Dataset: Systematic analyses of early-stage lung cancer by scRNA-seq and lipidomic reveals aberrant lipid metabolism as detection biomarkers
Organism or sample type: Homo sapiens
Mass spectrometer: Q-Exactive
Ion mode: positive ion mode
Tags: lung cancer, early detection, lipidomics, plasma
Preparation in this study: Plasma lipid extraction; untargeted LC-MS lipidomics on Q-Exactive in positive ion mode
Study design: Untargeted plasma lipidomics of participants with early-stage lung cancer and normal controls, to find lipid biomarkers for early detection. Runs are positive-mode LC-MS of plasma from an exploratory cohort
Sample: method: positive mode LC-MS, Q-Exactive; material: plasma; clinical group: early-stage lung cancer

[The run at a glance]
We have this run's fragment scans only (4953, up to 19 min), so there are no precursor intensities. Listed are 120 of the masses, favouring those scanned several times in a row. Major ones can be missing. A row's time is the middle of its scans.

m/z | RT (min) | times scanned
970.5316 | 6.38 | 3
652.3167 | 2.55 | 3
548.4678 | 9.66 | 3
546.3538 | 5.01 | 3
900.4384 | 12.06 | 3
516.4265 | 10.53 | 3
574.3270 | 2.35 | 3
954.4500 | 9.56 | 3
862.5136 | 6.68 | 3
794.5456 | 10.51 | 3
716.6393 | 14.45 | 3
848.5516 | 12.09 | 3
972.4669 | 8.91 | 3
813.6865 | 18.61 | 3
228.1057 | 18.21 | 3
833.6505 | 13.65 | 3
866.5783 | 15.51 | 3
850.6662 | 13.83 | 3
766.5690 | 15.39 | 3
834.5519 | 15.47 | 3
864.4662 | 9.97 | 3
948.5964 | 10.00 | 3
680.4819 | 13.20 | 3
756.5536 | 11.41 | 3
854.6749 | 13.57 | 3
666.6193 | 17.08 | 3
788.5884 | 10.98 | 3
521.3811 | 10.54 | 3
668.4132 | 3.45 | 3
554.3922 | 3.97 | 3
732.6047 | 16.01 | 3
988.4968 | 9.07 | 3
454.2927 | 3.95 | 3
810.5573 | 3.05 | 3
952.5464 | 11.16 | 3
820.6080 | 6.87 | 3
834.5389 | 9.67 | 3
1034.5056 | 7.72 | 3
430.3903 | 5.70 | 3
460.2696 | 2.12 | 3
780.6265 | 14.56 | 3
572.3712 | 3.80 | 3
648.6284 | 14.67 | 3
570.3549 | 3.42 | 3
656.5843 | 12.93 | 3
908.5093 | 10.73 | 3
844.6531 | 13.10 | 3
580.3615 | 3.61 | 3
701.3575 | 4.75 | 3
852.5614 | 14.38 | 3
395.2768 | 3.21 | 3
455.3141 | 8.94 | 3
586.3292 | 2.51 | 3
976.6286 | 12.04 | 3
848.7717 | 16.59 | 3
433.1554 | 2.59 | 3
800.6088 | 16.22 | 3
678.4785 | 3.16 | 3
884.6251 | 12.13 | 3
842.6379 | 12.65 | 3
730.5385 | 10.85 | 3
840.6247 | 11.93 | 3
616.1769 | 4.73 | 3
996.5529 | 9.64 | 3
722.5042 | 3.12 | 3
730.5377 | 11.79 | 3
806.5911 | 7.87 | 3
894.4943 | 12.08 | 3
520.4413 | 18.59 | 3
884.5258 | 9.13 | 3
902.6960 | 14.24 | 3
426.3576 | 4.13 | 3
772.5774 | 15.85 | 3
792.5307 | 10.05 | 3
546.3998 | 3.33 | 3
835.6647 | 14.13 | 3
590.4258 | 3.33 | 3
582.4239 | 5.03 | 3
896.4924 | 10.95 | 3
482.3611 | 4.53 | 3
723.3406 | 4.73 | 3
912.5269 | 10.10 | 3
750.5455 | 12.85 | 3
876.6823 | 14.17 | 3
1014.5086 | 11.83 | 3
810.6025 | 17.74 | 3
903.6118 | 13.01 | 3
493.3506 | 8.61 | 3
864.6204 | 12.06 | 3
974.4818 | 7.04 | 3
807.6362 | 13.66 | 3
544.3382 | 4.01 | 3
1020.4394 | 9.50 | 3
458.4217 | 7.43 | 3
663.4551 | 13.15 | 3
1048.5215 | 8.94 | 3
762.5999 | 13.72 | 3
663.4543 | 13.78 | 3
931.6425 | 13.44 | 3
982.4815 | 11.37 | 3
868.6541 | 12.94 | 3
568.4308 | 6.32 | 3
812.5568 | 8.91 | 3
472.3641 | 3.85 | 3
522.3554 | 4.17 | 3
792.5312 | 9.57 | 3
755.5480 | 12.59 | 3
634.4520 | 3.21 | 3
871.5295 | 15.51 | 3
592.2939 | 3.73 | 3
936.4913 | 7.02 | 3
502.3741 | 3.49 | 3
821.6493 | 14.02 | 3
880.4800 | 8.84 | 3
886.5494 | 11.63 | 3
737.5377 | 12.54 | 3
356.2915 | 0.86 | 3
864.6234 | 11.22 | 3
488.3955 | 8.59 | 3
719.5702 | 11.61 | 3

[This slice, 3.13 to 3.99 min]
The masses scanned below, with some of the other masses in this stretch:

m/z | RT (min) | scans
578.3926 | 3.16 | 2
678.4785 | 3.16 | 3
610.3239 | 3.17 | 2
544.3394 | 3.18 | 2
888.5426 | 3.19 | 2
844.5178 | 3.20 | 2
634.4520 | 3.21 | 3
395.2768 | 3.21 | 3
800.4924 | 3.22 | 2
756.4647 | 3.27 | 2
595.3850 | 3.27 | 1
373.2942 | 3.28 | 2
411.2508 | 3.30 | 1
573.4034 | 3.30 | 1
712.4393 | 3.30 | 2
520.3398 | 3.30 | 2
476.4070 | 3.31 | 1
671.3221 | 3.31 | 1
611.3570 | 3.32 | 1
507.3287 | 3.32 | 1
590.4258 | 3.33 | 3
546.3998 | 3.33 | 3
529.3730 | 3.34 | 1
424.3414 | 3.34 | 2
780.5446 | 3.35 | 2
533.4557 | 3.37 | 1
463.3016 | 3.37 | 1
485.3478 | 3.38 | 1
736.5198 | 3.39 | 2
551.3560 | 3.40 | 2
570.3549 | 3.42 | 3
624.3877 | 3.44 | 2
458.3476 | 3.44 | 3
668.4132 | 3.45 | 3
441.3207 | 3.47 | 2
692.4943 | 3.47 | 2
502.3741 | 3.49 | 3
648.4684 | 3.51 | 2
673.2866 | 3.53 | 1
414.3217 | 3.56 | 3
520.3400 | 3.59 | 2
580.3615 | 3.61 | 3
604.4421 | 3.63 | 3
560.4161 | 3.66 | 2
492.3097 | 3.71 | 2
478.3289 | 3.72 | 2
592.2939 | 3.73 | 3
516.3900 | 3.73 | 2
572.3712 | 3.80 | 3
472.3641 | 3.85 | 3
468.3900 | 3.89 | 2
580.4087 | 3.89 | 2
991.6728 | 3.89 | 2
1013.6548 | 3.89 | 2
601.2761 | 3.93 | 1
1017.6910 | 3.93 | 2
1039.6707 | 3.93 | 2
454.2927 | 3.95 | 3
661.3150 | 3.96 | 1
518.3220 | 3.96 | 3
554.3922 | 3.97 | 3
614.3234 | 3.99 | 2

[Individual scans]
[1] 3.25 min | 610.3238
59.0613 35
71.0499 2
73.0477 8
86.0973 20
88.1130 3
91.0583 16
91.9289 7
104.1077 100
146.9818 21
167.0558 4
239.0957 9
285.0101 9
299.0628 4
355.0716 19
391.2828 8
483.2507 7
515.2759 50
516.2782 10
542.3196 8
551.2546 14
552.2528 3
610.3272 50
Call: Neutral losses: C3H9N to 551.2546. Low-mass fragments fit 104.1077 C5H14NO+, 86.0973 C5H12N+, 59.0613 C2H7N2+.

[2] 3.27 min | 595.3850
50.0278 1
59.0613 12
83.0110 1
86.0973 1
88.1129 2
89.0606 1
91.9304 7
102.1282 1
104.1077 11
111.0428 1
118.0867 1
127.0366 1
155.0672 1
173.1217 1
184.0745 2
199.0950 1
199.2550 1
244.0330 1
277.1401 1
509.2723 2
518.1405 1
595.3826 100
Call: Best ion formula, uncertain: C31H56NaO9+. This ion alone may not settle the call.

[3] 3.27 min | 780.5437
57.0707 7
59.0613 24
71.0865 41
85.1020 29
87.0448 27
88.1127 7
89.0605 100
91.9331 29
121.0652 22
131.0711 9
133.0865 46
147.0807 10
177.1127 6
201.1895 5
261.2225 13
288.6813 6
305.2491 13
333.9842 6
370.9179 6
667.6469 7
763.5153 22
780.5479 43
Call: Best ion formula, uncertain: C40H78NO13+. (p = 0.66).
Fragment ions: 780.5479 precursor; 305.2491 C20H33O2+; 261.2225 C18H29O+; 177.1127 C8H17O4+; 147.0807 C10H11O+; 133.0865 C6H13O3+; 131.0711 C6H11O3+; 121.0652 C8H9O+; 89.0605 C4H9O2+; 87.0448 C4H7O2+; 85.1020 C6H13+; 71.0865 C5H11+; 57.0707 C4H9+

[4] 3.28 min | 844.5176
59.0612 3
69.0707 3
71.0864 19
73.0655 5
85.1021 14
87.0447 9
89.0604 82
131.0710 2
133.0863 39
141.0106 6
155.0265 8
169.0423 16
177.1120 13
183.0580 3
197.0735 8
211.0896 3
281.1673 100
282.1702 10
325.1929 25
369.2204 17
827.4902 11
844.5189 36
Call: Low-mass fragments fit 89.0604 C4H9O2+, 87.0447 C4H7O2+, 85.1021 C6H13+, 71.0864 C5H11+.

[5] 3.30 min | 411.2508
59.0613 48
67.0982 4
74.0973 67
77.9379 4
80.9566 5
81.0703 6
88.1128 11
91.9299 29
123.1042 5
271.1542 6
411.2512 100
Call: Low-mass fragments fit 88.1128 C5H14N+, 81.0703 C6H9+, 74.0973 C4H12N+, 59.0613 C2H7N2+.

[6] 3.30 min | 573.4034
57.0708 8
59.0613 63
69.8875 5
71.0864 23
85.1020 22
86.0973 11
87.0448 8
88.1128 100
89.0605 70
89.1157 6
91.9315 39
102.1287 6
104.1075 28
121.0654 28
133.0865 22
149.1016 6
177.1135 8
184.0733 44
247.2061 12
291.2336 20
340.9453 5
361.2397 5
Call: Low-mass fragments fit 104.1075 C5H14NO+, 102.1287 C6H16N+, 89.0605 C4H9O2+, 88.1128 C5H14N+, 87.0448 C4H7O2+, 86.0973 C5H12N+, 85.1020 C6H13+, 71.0864 C5H11+, 59.0613 C2H7N2+, 57.0708 C4H9+.

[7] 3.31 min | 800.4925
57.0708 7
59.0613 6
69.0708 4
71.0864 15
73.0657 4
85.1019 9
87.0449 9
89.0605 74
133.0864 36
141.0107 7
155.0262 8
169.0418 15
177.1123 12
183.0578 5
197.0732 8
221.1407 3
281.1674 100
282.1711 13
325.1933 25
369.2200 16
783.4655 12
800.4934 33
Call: Low-mass fragments fit 89.0605 C4H9O2+, 87.0449 C4H7O2+, 85.1019 C6H13+, 71.0864 C5H11+, 59.0613 C2H7N2+, 57.0708 C4H9+.

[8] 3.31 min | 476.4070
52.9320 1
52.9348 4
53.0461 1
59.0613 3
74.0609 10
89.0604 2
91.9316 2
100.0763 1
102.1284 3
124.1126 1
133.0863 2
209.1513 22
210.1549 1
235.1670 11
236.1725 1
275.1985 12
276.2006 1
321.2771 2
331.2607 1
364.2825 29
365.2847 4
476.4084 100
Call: Low-mass fragments fit 102.1284 C6H16N+, 89.0604 C4H9O2+, 74.0609 C3H8NO+, 59.0613 C2H7N2+.

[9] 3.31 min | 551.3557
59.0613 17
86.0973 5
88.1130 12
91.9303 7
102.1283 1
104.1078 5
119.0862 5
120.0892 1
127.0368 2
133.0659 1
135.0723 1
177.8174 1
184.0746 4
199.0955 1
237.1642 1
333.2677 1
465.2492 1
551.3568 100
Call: Low-mass fragments fit 119.0862 C9H11+, 104.1078 C5H14NO+, 102.1283 C6H16N+, 88.1130 C5H14N+, 86.0973 C5H12N+, 59.0613 C2H7N2+.

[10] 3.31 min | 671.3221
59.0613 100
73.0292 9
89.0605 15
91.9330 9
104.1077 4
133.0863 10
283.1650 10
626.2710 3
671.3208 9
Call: Low-mass fragments fit 89.0605 C4H9O2+, 73.0292 C3H5O2+, 59.0613 C2H7N2+.

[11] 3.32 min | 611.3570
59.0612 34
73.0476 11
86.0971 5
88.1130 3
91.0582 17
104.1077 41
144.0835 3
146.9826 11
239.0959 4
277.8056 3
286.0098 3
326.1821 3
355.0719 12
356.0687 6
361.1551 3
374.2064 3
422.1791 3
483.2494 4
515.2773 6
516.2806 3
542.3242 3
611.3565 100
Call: Low-mass fragments fit 104.1077 C5H14NO+, 88.1130 C5H14N+, 86.0971 C5H12N+, 59.0612 C2H7N2+.

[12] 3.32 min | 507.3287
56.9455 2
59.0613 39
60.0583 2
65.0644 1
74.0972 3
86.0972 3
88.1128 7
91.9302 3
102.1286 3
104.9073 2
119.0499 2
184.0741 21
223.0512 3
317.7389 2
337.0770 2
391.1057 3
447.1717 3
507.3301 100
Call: Low-mass fragments fit 102.1286 C6H16N+, 88.1128 C5H14N+, 86.0972 C5H12N+, 74.0972 C4H12N+, 59.0613 C2H7N2+.

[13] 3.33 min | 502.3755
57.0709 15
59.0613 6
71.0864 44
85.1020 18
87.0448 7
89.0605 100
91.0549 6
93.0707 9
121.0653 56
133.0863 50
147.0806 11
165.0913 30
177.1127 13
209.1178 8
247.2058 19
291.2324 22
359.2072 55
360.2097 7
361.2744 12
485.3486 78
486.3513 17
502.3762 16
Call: C27H52NO7+; most likely C27H48O7 as [M+NH4]+. No structure assigned. (p = 0.97).
Fragment ions: 502.3762 precursor; 485.3486 C27H49O7+; 359.2072 C18H31O7+; 247.2058 C17H27O+; 209.1178 C12H17O3+; 165.0913 C10H13O2+; 147.0806 C10H11O+; 121.0653 C8H9O+; 93.0707 C7H9+; 91.0549 C7H7+; 87.0448 C4H7O2+; 85.1020 C6H13+; 71.0864 C5H11+; 57.0709 C4H9+
Ranked candidates for C27H48O7 [M+NH4]+: CCCCCCC(C)(C)c1ccc(OCCOCCOCCOCCOCCOCCO)cc1 0.21; CCCCCCCCCc1ccc(OCCOCCOCCOCCOCCOCCO)cc1 0.14; none of these 0.65

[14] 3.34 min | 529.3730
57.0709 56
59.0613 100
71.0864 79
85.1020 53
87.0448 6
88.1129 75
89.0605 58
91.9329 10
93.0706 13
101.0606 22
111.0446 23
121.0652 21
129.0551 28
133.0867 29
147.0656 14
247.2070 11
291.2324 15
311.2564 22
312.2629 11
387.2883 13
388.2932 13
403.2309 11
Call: Best ion formula, uncertain: C29H53O8+. (p = 0.81).
Fragment ions: 291.2324 C19H31O2+; 247.2070 C17H27O+; 147.0656 C6H11O4+; 129.0551 C6H9O3+; 121.0652 C8H9O+; 111.0446 C6H7O2+; 101.0606 C5H9O2+; 93.0706 C7H9+; 87.0448 C4H7O2+; 85.1020 C6H13+; 71.0864 C5H11+; 57.0709 C4H9+

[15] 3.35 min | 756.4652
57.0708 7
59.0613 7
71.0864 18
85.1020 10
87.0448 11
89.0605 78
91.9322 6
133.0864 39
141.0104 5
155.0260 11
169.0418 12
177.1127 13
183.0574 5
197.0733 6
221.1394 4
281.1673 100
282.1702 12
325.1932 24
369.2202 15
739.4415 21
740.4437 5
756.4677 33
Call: Formula candidates: C38H66N3O12+, score 0.59. The first would be C38H62N2O12 as [M+NH4]+. If C38H66N3O12+: assigned product ions: 739.4415 C38H63N2O12+, 369.2202 C22H29N2O3+, 325.1932 C20H25N2O2+, 281.1673 C18H21N2O+, 197.0733 C12H9N2O+, 183.0574 C11H7N2O+, 177.1127 C8H17O4+, 133.0864 C6H13O3+, 89.0605 C4H9O2+, 87.0448 C4H7O2+, 85.1020 C6H13+, 71.0864 C5H11+, 59.0613 C2H7N2+, 57.0708 C4H9+. Neutral losses: NH3 to 739.4415.

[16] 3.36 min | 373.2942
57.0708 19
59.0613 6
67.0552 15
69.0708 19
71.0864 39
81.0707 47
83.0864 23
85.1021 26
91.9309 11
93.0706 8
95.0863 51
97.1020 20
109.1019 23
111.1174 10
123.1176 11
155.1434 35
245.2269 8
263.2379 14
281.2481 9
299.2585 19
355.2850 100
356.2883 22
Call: Lipid MG 18:1;O (C21H40O5, [M+H]+); chains and positions are not fixed. (p = 0.91).
Fragment ions: 355.2850 C21H39O4+; 299.2585 C18H35O3+; 281.2481 C18H33O2+; 263.2379 C18H31O+; 245.2269 C18H29+; 155.1434 C10H19O+; 123.1176 C9H15+; 111.1174 C8H15+; 109.1019 C8H13+; 97.1020 C7H13+; 95.0863 C7H11+; 93.0706 C7H9+; 85.1021 C6H13+; 83.0864 C6H11+; 81.0707 C6H9+; 71.0864 C5H11+; 69.0708 C5H9+; 67.0552 C5H7+; 57.0708 C4H9+

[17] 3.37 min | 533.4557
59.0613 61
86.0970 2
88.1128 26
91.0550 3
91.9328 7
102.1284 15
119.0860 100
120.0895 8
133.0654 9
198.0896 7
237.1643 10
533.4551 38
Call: Composition C32H62NaO4+; not identified further. This ion alone may not settle the call.

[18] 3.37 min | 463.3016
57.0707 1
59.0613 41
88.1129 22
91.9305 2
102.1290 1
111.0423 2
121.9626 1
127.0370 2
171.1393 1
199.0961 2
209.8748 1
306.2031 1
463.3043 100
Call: Composition C25H44NaO6+; not identified further. This ion alone may not settle the call.

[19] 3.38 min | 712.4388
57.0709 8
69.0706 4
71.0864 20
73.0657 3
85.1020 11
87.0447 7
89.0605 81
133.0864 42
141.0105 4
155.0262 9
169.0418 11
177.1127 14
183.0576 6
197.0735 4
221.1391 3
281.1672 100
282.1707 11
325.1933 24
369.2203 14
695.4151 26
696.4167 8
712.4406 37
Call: Formula candidates: C34H67NO12P+, score 0.41. Neutral losses: NH3 to 695.4151. Low-mass fragments fit 89.0605 C4H9O2+, 87.0447 C4H7O2+, 85.1020 C6H13+, 71.0864 C5H11+, 57.0709 C4H9+.

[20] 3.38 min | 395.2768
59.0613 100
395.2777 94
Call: Appears at about the same time as scan 16, and the two masses fit one molecule, C21H40O5, as [M+H]+ there and [M+Na]+ here. The ion is then C21H40NaO5+.

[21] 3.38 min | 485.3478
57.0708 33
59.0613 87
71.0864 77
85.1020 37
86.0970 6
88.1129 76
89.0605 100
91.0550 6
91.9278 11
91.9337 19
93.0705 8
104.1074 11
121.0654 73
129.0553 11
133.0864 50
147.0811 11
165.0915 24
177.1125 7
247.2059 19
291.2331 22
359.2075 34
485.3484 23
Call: Tentatively CCCCCCC(C)(C)c1ccc(OCCOCCOCCOCCOCCOCCO)cc1 or a related isomer (C27H48O7, [M+H]+). (p = 0.52).
Fragment ions: 485.3484 precursor; 359.2075 C18H31O7+; 291.2331 C19H31O2+; 247.2059 C17H27O+; 165.0915 C10H13O2+; 147.0811 C10H11O+; 129.0553 C6H9O3+; 121.0654 C8H9O+; 93.0705 C7H9+; 91.0550 C7H7+; 85.1020 C6H13+; 71.0864 C5H11+; 57.0708 C4H9+
Ranked candidates for C27H48O7 [M+H]+: CCCCCCC(C)(C)c1ccc(OCCOCCOCCOCCOCCOCCO)cc1 0.14; CCCCCCCCCc1ccc(OCCOCCOCCOCCOCCOCCO)cc1 0.12; none of these 0.74

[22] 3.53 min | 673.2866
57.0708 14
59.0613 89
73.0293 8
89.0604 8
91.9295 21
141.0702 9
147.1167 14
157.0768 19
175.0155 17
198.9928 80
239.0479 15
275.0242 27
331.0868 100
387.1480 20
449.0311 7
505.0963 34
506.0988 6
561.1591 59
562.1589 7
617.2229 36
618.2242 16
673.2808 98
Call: Low-mass fragments fit 157.0768 C10H9N2+, 141.0702 C11H9+, 89.0604 C4H9O2+, 73.0293 C3H5O2+, 59.0613 C2H7N2+, 57.0708 C4H9+.

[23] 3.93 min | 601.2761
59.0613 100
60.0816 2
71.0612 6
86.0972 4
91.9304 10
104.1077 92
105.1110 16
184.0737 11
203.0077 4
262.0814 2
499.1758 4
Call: Low-mass fragments fit 104.1077 C5H14NO+, 71.0612 C3H7N2+, 59.0613 C2H7N2+.

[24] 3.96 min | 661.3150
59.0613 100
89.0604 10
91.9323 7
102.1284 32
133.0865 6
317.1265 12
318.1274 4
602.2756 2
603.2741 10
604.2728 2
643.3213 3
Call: Low-mass fragments fit 102.1284 C6H16N+, 89.0604 C4H9O2+, 59.0613 C2H7N2+.

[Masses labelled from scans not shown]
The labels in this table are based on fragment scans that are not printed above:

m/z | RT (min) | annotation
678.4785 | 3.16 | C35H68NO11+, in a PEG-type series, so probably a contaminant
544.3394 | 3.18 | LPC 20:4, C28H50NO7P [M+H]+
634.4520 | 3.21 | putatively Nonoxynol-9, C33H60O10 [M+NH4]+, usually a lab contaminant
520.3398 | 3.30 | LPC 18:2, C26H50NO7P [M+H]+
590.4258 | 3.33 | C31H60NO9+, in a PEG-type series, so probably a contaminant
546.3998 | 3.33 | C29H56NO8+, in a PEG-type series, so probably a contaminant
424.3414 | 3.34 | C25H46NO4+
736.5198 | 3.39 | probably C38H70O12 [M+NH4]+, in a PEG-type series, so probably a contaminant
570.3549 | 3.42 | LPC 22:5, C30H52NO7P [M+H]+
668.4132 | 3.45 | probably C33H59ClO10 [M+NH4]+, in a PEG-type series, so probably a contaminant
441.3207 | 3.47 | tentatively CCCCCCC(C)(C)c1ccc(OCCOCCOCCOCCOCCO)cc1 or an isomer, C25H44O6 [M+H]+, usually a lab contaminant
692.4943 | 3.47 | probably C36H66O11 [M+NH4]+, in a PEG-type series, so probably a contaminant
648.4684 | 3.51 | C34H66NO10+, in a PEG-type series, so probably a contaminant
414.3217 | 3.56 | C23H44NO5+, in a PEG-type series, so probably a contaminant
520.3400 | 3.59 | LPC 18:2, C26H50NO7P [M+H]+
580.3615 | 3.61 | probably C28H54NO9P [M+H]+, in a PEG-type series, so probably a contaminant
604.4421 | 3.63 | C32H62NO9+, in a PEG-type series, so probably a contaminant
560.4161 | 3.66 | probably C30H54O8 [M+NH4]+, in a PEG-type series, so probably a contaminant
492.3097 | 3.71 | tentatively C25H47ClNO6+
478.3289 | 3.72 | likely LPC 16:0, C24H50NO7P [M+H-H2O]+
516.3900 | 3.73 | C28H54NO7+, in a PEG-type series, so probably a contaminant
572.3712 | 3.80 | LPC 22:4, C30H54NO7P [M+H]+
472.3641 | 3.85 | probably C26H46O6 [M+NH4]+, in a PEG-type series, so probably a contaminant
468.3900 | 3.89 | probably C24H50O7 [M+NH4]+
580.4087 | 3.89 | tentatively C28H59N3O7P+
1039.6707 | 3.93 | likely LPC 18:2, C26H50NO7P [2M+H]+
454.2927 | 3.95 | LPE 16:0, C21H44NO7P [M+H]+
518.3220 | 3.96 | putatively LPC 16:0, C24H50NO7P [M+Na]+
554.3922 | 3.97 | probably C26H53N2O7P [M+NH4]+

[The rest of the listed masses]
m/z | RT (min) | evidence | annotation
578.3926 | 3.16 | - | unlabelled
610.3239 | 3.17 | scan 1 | unlabelled
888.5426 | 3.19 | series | probably a PEG-type polymer or detergent, in a series with steps of C2H4O
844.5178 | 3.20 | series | probably a PEG-type polymer or detergent, in a series with steps of C2H4O
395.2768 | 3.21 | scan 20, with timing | probably [M+Na]+ of the molecule that gives 373.2942 (MG 18:1;O)
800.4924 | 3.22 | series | probably a PEG-type polymer or detergent, in a series with steps of C2H4O
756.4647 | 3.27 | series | probably a PEG-type polymer or detergent, in a series with steps of C2H4O
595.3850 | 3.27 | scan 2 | tentatively C31H56NaO9+
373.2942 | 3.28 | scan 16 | MG 18:1;O, C21H40O5 [M+H]+
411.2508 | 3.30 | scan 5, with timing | probably [M+K]+ of the molecule that gives 373.2942 (MG 18:1;O)
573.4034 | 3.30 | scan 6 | unlabelled
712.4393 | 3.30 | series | probably a PEG-type polymer or detergent, in a series with steps of C2H4O
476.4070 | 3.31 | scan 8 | unlabelled
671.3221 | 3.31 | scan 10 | unlabelled
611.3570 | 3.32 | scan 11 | unlabelled
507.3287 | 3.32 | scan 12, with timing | probably [M+Na]+ of the molecule that gives 485.3478 (tentatively CCCCCCC(C)(C)c1ccc(OCCOCCOCCOCCOCCOCCO)cc1 or an isomer), usually a lab contaminant
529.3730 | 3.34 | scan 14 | tentatively C29H53O8+
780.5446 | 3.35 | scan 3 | tentatively C40H78NO13+, in a PEG-type series, so probably a contaminant
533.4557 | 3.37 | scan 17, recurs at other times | probably C32H62NaO4+ (perhaps background, or a peak's tail)
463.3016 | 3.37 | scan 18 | probably C25H44NaO6+
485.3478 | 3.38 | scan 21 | tentatively CCCCCCC(C)(C)c1ccc(OCCOCCOCCOCCOCCOCCO)cc1 or an isomer, C27H48O7 [M+H]+, usually a lab contaminant
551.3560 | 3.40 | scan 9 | unlabelled
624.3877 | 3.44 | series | probably a PEG-type polymer or detergent, in a series with steps of C2H4O
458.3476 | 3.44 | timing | probably [M+NH4]+ of the molecule that gives 441.3207 (tentatively CCCCCCC(C)(C)c1ccc(OCCOCCOCCOCCOCCO)cc1 or an isomer), usually a lab contaminant
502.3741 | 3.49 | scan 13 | probably C27H48O7 [M+NH4]+, in a PEG-type series, so probably a contaminant
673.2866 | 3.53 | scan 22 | unlabelled
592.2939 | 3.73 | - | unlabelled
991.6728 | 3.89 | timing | probably [2M+H]+ of the molecule that gives 518.3220 (putatively LPC 16:0)
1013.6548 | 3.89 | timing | probably [2M+Na]+ of the molecule that gives 518.3220 (putatively LPC 16:0)
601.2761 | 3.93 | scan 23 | unlabelled
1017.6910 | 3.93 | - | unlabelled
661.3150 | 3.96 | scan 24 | unlabelled
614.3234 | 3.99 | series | probably a PEG-type polymer or detergent, in a series with steps of C2H4O

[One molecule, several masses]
- At 3.28 min, 3 masses probably come from one molecule, MG 18:1;O (C21H40O5): 373.2942 [M+H]+, 395.2768 [M+Na]+ and 411.2508 [M+K]+.
- At 3.38 min, 2 masses probably come from one molecule, tentatively CCCCCCC(C)(C)c1ccc(OCCOCCOCCOCCOCCOCCO)cc1 or an isomer (C27H48O7), usually a lab contaminant: 485.3478 [M+H]+ and 507.3287 [M+Na]+.
- At 3.47 min, 2 masses probably come from one molecule, tentatively CCCCCCC(C)(C)c1ccc(OCCOCCOCCOCCOCCO)cc1 or an isomer (C25H44O6), usually a lab contaminant: 441.3207 [M+H]+ and 458.3476 [M+NH4]+.
- At 3.96 min, 3 masses probably come from one molecule, putatively LPC 16:0 (C24H50NO7P): 518.3220 [M+Na]+, 991.6728 [2M+H]+ and 1013.6548 [2M+Na]+.